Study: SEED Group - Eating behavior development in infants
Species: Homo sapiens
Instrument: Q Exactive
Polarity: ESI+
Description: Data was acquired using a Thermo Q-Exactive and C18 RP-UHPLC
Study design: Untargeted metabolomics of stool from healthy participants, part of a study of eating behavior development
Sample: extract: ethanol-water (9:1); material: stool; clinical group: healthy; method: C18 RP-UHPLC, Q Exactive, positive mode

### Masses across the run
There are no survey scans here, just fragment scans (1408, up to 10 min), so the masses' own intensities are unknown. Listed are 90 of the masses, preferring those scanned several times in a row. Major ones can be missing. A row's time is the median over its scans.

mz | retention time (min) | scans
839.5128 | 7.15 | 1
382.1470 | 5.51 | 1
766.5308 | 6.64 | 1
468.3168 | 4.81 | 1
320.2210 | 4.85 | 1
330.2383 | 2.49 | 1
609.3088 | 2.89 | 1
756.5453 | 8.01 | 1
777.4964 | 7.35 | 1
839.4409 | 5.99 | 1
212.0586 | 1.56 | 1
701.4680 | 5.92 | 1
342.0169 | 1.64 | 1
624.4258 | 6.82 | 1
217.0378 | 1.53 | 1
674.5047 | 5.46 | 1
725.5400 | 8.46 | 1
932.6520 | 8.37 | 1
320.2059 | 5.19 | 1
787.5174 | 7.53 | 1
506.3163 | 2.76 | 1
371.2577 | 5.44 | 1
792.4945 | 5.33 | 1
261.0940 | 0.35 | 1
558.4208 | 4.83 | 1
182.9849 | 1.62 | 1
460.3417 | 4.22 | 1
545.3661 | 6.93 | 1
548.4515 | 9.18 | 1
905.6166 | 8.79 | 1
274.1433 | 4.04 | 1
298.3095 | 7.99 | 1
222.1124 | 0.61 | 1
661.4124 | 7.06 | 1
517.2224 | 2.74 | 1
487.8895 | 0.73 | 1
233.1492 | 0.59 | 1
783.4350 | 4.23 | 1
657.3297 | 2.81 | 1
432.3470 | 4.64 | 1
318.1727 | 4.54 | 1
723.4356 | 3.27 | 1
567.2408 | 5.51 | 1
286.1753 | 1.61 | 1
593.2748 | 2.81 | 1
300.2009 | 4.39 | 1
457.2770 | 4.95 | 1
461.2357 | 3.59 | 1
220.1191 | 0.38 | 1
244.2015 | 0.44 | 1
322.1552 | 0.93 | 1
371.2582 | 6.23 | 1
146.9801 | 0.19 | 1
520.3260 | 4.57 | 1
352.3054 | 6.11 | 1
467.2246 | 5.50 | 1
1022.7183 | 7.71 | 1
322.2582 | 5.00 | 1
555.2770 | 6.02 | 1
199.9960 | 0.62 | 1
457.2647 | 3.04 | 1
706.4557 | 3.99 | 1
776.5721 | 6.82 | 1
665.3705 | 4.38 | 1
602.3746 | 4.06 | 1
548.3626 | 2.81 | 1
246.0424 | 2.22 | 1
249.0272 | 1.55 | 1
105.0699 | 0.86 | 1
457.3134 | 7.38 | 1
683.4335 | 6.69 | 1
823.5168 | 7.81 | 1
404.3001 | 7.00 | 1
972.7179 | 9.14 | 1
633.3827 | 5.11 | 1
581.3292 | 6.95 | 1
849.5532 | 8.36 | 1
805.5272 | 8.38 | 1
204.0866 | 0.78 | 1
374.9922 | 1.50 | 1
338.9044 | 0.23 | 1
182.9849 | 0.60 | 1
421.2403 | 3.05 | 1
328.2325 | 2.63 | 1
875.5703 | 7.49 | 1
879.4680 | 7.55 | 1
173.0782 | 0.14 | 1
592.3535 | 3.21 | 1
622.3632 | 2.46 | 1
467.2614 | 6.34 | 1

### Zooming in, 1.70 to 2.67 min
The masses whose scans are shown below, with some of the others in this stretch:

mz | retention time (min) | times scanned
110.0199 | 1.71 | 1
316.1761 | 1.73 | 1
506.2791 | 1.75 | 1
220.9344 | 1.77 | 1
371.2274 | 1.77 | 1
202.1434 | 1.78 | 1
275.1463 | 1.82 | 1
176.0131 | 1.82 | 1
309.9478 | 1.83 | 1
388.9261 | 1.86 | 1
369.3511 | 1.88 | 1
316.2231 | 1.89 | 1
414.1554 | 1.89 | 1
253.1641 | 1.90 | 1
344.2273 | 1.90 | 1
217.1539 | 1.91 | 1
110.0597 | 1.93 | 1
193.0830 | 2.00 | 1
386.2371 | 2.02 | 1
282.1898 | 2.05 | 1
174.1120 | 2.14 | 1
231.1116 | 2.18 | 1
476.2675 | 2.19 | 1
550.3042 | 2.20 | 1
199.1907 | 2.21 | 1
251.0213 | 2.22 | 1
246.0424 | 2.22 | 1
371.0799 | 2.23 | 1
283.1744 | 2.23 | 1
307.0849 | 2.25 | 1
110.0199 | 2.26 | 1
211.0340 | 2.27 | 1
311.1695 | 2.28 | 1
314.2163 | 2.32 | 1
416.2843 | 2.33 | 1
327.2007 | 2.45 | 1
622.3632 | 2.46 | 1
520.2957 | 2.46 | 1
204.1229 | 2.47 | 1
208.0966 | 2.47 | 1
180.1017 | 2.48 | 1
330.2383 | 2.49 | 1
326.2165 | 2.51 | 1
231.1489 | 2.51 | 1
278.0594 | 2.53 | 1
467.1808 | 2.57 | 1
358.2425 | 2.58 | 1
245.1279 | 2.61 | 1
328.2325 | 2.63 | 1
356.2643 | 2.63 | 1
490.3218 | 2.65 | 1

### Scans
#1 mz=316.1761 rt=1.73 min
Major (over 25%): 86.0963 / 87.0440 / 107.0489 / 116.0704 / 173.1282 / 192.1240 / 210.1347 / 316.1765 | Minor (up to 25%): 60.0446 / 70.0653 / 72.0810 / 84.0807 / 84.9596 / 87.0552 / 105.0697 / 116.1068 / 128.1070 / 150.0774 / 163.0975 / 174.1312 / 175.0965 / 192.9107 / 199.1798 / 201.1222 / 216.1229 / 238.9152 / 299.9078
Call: Best ion formula, uncertain: C15H26NO6+. A better scan would help confirm this.
Assigned peaks: 316.1765 precursor | 216.1229 C10H18NO4+ | 175.0965 C8H15O4+ | 116.1068 C6H14NO+ | 116.0704 C5H10NO2+ | 107.0489 C7H7O+ | 87.0440 C4H7O2+ | 86.0963 C5H12N+ | 72.0810 C4H10N+ | 70.0653 C4H8N+ | 60.0446 C2H6NO+

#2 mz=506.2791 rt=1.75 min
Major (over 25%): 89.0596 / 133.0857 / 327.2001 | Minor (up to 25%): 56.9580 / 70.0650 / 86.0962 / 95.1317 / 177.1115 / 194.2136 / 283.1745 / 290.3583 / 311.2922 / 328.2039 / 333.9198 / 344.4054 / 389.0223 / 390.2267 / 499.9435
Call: C20H44NO13+; most likely C20H40O13 as [M+NH4]+. No structure assigned. Class: Organooxygen compounds.
Assigned peaks: 327.2001 C14H31O8+ | 177.1115 C8H17O4+ | 89.0596 C4H9O2+
Possible structures for C20H40O13 [M+NH4]+ (probability): OCCOCCOCCOCCOCCOCCOCCOC1OC(CO)C(O)C(O)C1O (in silico), p=20% | other, p=80%

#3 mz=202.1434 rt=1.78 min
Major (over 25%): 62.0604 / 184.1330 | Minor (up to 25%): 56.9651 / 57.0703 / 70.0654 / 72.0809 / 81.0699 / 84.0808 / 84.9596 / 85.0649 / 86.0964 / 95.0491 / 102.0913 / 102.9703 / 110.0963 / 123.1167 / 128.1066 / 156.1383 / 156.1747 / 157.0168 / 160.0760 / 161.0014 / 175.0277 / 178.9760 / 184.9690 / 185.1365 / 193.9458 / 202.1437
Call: Best ion formula, uncertain: C10H20NO3+.
Assigned peaks: 202.1437 precursor | 184.1330 C10H18NO2+ (loss of H2O) | 156.1383 C9H18NO+ (loss of CH2O2) | 123.1167 C9H15+ (loss of CH5NO3) | 102.0913 C5H12NO+ | 95.0491 C6H7O+ | 86.0964 C5H12N+ | 84.0808 C5H10N+ | 81.0699 C6H9+ | 62.0604 C2H8NO+ | 57.0703 C4H9+

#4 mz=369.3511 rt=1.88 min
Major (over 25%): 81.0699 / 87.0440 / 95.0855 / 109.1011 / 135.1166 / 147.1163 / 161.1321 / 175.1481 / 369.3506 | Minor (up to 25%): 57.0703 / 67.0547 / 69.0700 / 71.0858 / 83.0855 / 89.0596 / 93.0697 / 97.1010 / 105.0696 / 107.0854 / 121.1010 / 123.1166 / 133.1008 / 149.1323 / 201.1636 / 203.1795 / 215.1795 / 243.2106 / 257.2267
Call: Composition C27H45+; not identified further. Class: Steroids and steroid derivatives.
Assigned peaks: 369.3506 precursor | 257.2267 C19H29+ | 243.2106 C18H27+ | 215.1795 C16H23+ | 203.1795 C15H23+ | 201.1636 C15H21+ | 175.1481 C13H19+ | 161.1321 C12H17+ | 149.1323 C11H17+ | 147.1163 C11H15+ | 135.1166 C10H15+ | 123.1166 C9H15+ | 121.1010 C9H13+ | 109.1011 C8H13+ | 107.0854 C8H11+ | 105.0696 C8H9+ | 97.1010 C7H13+ | 95.0855 C7H11+ | 93.0697 C7H9+ | 83.0855 C6H11+ | 81.0699 C6H9+ | 71.0858 C5H11+ | 69.0700 C5H9+ | 67.0547 C5H7+ | 57.0703 C4H9+

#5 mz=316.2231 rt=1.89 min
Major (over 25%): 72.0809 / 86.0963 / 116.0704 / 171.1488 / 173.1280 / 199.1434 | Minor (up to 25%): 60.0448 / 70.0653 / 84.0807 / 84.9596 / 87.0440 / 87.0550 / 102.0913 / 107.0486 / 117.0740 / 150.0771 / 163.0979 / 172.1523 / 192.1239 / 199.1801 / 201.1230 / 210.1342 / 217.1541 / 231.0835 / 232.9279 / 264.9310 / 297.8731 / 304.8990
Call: C15H30N3O4+; most likely C15H29N3O4 as [M+H]+. No structure assigned.
Assigned peaks: 217.1541 C10H21N2O3+ (loss of C5H9NO) | 201.1230 C9H17N2O3+ | 199.1801 C11H23N2O+ | 199.1434 C10H19N2O2+ | 192.1239 C8H18NO4+ | 173.1280 C8H17N2O2+ | 171.1488 C9H19N2O+ | 116.0704 C5H10NO2+ | 107.0486 C7H7O+ | 87.0440 C4H7O2+ | 86.0963 C5H12N+ | 72.0809 C4H10N+ | 70.0653 C4H8N+ | 60.0448 C2H6NO+

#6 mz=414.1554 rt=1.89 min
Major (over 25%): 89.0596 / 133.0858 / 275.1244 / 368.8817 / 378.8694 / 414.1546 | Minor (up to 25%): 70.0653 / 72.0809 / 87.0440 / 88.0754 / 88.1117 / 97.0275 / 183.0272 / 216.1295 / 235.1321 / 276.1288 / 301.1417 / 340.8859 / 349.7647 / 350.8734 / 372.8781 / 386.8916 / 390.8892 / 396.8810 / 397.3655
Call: By mass alone: 89.0596 C4H9O2+, 88.0754 C4H10NO+, 87.0440 C4H7O2+, 72.0809 C4H10N+, 70.0653 C4H8N+. Possible markers: 89.0596 (polyethylene glycol unit).

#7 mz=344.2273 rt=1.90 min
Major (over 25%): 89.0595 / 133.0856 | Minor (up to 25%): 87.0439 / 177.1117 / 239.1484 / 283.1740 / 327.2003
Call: Best structure, with high confidence: heptaethylene glycol, OCCOCCOCCOCCOCCOCCOCCO (C14H30O8, [M+NH4]+). Class: Organooxygen compounds.
Assigned peaks: 327.2003 C14H31O8+ (loss of NH3) | 177.1117 C8H17O4+ (piece *CCOCCOCCOCCO) | 89.0595 C4H9O2+ (piece *CCOCCO)
Possible structures for C14H30O8 [M+NH4]+ (probability): heptaethylene glycol, OCCOCCOCCOCCOCCOCCOCCO, p=96% | other, p=4%

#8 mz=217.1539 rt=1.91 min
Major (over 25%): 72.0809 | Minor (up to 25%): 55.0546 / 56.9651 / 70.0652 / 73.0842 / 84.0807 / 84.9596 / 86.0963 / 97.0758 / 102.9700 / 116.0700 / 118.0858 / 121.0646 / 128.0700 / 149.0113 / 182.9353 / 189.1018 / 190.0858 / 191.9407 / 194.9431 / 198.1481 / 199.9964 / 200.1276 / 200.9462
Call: C10H21N2O3+; most likely C10H20N2O3 as [M+H]+. No structure assigned. Class: Carboxylic acids and derivatives.
Assigned peaks: 200.1276 C10H18NO3+ (loss of NH3) | 121.0646 C8H9O+ | 97.0758 C5H9N2+ | 72.0809 C4H10N+ | 55.0546 C4H7+

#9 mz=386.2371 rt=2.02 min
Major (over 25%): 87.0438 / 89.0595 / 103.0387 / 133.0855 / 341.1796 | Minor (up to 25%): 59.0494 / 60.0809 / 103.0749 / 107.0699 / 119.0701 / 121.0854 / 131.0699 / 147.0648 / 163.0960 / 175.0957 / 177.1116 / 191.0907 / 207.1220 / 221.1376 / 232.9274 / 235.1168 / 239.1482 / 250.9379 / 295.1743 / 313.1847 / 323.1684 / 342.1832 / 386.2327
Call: C16H36NO9+; most likely C16H32O9 as [M+NH4]+. No structure assigned.
Assigned peaks: 341.1796 C14H29O9+ (loss of C2H7N) | 323.1684 C14H27O8+ | 313.1847 C13H29O8+ (loss of C3H7NO) | 295.1743 C13H27O7+ (loss of C3H9NO2) | 207.1220 C9H19O5+ | 191.0907 C8H15O5+ | 177.1116 C8H17O4+ | 175.0957 C8H15O4+ | 163.0960 C7H15O4+ | 147.0648 C6H11O4+ | 131.0699 C6H11O3+ | 121.0854 C5H13O3+ | 107.0699 C4H11O3+ | 103.0749 C5H11O2+ | 103.0387 C4H7O3+ | 89.0595 C4H9O2+ | 87.0438 C4H7O2+ | 59.0494 C3H7O+
Possible structures for C16H32O9 [M+NH4]+ (probability): CCOC(=O)COCCOCCOCCOCCOCCOCCO, p=14% | other, p=86%

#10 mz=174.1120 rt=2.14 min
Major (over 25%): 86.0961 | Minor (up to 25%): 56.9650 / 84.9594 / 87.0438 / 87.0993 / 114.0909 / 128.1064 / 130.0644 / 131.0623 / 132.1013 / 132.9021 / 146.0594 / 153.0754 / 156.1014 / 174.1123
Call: C8H16NO3+; most likely C8H15NO3 as [M+H]+. No structure assigned. Class: Carboxylic acids and derivatives.
Assigned peaks: 174.1123 precursor | 132.1013 C6H14NO2+ (loss of C2H2O) | 128.1064 C7H14NO+ (loss of CH2O2) | 86.0961 C5H12N+ (loss of C3H4O3)
Possible structures for C8H15NO3 [M+H]+ (probability): N-acetyl-l-leucine, CC(=O)NC(CC(C)C)C(=O)O, p=15% | N-Acetyl-allo-isoleucine, CCC(C)C(NC(C)=O)C(=O)O, p=9% | N-acetyl-d-norleucine, CCCCC(NC(C)=O)C(=O)O, p=8% | other, p=68%

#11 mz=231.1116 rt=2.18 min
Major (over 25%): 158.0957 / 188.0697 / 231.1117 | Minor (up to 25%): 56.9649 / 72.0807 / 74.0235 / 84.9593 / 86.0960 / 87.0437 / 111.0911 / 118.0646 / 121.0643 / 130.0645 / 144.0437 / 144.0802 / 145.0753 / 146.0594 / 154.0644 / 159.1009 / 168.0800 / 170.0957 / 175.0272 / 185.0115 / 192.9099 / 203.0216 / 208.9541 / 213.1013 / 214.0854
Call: Formula C13H14N2O2, ion [M+H]+. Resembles Tetrahydroharman-3-carboxylic acid (CC1NC(C(=O)O)Cc2c1[nH]c1ccccc21) but not peak for peak; possibly an isomer. Class: Alkaloids and derivatives / Harmala alkaloids.
Assigned peaks: 231.1117 precursor | 214.0854 C13H12NO2+ (loss of NH3) | 188.0697 C11H10NO2+ (loss of C2H5N) | 170.0957 C12H12N+ (loss of CH3NO2) | 168.0800 C12H10N+ (loss of CH5NO2) | 158.0957 C11H12N+ (loss of C2H3NO2) | 154.0644 C11H8N+ (loss of C2H7NO2) | 146.0594 C9H8NO+ (loss of C4H7NO) | 144.0802 C10H10N+ (loss of C3H5NO2) | 130.0645 C9H8N+ | 118.0646 C8H8N+ | 74.0235 C2H4NO2+

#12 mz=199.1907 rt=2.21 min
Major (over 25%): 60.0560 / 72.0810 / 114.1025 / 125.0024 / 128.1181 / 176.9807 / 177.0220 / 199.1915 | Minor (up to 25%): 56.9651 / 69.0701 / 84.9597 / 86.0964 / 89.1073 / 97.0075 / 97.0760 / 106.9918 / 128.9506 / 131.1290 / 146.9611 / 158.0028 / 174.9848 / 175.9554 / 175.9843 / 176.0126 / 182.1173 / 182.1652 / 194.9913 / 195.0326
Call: C10H23N4+; most likely C10H22N4 as [M+H]+. No structure assigned. Class: Organonitrogen compounds.
Assigned peaks: 199.1915 precursor | 182.1652 C10H20N3+ (loss of NH3) | 131.1290 C5H15N4+ (loss of C5H8) | 128.1181 C6H14N3+ (loss of C4H9N) | 114.1025 C5H12N3+ (loss of C5H11N) | 97.0760 C5H9N2+ | 89.1073 C4H13N2+ | 86.0964 C5H12N+ | 72.0810 C4H10N+ | 69.0701 C5H9+
Possible structures for C10H22N4 [M+H]+ (probability): 1-(4-aminobutyl)-2-(3-methylbut-2-enyl)guanidine, CC(C)=CCNC(=N)NCCCCN, p=53% | C=CC(C)(C)NC(=N)NCCCCN (in silico), p=4% | other, p=43%

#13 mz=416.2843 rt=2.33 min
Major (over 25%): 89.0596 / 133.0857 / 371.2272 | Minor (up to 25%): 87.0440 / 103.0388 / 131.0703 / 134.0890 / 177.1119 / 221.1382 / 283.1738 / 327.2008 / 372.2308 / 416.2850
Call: C18H42NO9+; most likely C18H38O9 as [M+NH4]+. No structure assigned. Class: Organooxygen compounds.
Assigned peaks: 416.2850 precursor | 371.2272 C16H35O9+ (loss of C2H7N) | 177.1119 C8H17O4+ | 89.0596 C4H9O2+
Possible structures for C18H38O9 [M+NH4]+ (probability): 3,6,9,12,15,18,21,24-octaoxahexacosan-1-ol, CCOCCOCCOCCOCCOCCOCCOCCOCCO, p=41% | other, p=59%

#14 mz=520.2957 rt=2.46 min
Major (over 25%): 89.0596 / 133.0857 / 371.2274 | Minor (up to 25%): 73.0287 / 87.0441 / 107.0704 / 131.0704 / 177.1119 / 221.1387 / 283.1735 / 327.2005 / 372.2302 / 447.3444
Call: C21H46NO13+; most likely C21H42O13 as [M+NH4]+. No structure assigned. Class: Organooxygen compounds.
Assigned peaks: 371.2274 C16H35O9+ | 177.1119 C8H17O4+ | 89.0596 C4H9O2+ | 87.0441 C4H7O2+
Possible structures for C21H42O13 [M+NH4]+ (probability): OCCOCCOCCOCCOCCOCCOCCOCCOC1OCC(O)C(O)C1O (in silico), p=10% | OCCOCCOCCOCCOCCOCCOCCOCCOC1OC(CO)C(O)C1O (in silico), p=5% | other, p=85%

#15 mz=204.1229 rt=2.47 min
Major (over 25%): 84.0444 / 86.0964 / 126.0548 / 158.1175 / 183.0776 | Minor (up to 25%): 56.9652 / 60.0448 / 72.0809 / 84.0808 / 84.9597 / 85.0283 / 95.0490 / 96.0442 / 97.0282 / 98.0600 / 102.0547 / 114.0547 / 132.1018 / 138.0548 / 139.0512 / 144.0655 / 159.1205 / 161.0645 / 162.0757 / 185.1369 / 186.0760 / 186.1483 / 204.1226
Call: Composition C9H18NO4+; not identified further. Class: Carboxylic acids and derivatives.
Assigned peaks: 204.1226 precursor | 162.0757 C6H12NO4+ (loss of C3H6) | 158.1175 C8H16NO2+ (loss of CH2O2) | 144.0655 C6H10NO3+ (loss of C3H8O) | 138.0548 C7H8NO2+ | 132.1018 C6H14NO2+ (loss of C3H4O2) | 126.0548 C6H8NO2+ | 102.0547 C4H8NO2+ | 98.0600 C5H8NO+ | 97.0282 C5H5O2+ | 95.0490 C6H7O+ | 86.0964 C5H12N+ | 84.0808 C5H10N+ | 84.0444 C4H6NO+ | 60.0448 C2H6NO+

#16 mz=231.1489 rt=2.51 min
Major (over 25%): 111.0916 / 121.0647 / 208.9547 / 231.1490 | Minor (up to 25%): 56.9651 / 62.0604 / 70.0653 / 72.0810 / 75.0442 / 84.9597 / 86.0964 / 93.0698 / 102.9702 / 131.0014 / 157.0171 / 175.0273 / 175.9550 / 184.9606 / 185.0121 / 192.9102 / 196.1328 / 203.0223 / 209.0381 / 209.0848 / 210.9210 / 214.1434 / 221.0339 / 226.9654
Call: Best ion formula, uncertain: C14H19N2O+.
Assigned peaks: 231.1490 precursor | 121.0647 C8H9O+ | 111.0916 C6H11N2+ | 93.0698 C7H9+ | 86.0964 C5H12N+ | 72.0810 C4H10N+ | 70.0653 C4H8N+ | 62.0604 C2H8NO+

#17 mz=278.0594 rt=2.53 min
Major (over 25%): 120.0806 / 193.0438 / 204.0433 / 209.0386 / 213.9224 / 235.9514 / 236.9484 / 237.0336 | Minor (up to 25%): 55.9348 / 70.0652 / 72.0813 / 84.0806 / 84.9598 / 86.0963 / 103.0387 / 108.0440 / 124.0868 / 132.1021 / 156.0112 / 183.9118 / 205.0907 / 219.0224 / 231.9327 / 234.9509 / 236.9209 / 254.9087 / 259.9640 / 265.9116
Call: By mass alone: 124.0868 C6H10N3+, 120.0806 C8H10N+, 72.0813 C4H10N+, 70.0652 C4H8N+. Possible markers: 120.0806 (phenylalanine immonium).

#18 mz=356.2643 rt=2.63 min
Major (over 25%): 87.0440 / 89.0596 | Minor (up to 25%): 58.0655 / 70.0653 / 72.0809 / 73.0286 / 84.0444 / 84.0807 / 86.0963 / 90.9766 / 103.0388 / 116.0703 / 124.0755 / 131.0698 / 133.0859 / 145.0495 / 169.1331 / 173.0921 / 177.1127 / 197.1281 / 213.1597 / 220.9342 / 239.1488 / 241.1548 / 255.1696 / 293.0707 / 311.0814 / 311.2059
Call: Best ion formula, uncertain: C17H34N5O3+. May be an in-source fragment.
Assigned peaks: 255.1696 C13H23N2O3+ | 241.1548 C12H21N2O3+ | 213.1597 C11H21N2O2+ | 197.1281 C10H17N2O2+ | 173.0921 C7H13N2O3+ | 116.0703 C5H10NO2+ | 103.0388 C4H7O3+ | 87.0440 C4H7O2+ | 86.0963 C5H12N+ | 84.0807 C5H10N+ | 73.0286 C3H5O2+ | 72.0809 C4H10N+ | 70.0653 C4H8N+

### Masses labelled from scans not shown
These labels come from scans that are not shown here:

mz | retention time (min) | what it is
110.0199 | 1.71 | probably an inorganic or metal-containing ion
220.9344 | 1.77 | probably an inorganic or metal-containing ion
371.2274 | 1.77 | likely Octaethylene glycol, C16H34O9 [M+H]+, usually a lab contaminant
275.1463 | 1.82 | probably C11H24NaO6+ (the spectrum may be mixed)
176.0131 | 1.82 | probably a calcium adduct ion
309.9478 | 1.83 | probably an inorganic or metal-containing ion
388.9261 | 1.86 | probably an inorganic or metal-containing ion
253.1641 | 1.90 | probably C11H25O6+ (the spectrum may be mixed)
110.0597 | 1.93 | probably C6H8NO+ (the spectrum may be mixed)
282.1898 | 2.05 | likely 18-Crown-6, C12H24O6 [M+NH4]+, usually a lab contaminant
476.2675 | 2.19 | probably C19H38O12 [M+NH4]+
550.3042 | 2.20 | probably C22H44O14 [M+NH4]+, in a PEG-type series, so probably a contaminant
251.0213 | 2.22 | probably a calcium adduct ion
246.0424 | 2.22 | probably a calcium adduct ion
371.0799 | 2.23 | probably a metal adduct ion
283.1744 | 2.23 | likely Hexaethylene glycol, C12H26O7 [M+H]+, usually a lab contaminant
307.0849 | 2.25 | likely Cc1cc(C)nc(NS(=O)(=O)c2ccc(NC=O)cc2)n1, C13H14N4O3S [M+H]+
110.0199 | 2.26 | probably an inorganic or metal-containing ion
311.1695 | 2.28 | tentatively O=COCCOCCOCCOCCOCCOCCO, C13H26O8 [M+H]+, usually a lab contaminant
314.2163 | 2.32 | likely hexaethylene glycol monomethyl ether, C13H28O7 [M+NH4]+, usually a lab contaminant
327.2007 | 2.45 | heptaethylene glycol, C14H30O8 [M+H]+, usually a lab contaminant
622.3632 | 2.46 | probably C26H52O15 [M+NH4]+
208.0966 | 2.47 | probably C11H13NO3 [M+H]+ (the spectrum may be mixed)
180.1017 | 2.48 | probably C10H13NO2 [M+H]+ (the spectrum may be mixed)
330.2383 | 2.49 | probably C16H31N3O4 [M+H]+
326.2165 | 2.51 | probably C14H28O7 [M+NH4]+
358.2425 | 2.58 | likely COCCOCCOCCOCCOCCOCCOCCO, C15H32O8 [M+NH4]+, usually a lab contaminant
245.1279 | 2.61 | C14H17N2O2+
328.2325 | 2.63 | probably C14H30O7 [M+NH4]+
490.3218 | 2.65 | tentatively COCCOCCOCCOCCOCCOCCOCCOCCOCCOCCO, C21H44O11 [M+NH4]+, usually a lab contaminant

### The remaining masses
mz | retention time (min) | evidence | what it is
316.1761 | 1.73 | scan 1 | tentatively C15H26NO6+
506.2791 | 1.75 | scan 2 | probably C20H40O13 [M+NH4]+
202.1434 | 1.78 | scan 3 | tentatively C10H20NO3+
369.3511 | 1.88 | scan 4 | C27H45+
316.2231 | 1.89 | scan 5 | probably C15H29N3O4 [M+H]+
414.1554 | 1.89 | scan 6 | not assigned
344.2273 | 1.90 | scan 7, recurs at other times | heptaethylene glycol, C14H30O8 [M+NH4]+, usually a lab contaminant (perhaps background, or a peak's tail)
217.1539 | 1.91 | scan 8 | probably C10H20N2O3 [M+H]+
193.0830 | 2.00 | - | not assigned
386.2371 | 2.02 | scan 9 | probably C16H32O9 [M+NH4]+
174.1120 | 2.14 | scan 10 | probably C8H15NO3 [M+H]+
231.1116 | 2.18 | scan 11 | tentatively Tetrahydroharman-3-carboxylic acid or an isomer, C13H14N2O2 [M+H]+
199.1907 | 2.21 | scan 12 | probably C10H22N4 [M+H]+
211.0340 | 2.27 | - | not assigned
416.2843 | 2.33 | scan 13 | probably C18H38O9 [M+NH4]+
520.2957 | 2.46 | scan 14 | probably C21H42O13 [M+NH4]+
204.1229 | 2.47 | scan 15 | C9H18NO4+
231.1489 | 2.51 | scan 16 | tentatively C14H19N2O+
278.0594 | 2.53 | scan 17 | not assigned
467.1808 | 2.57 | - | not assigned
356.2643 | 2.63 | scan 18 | tentatively C17H34N5O3+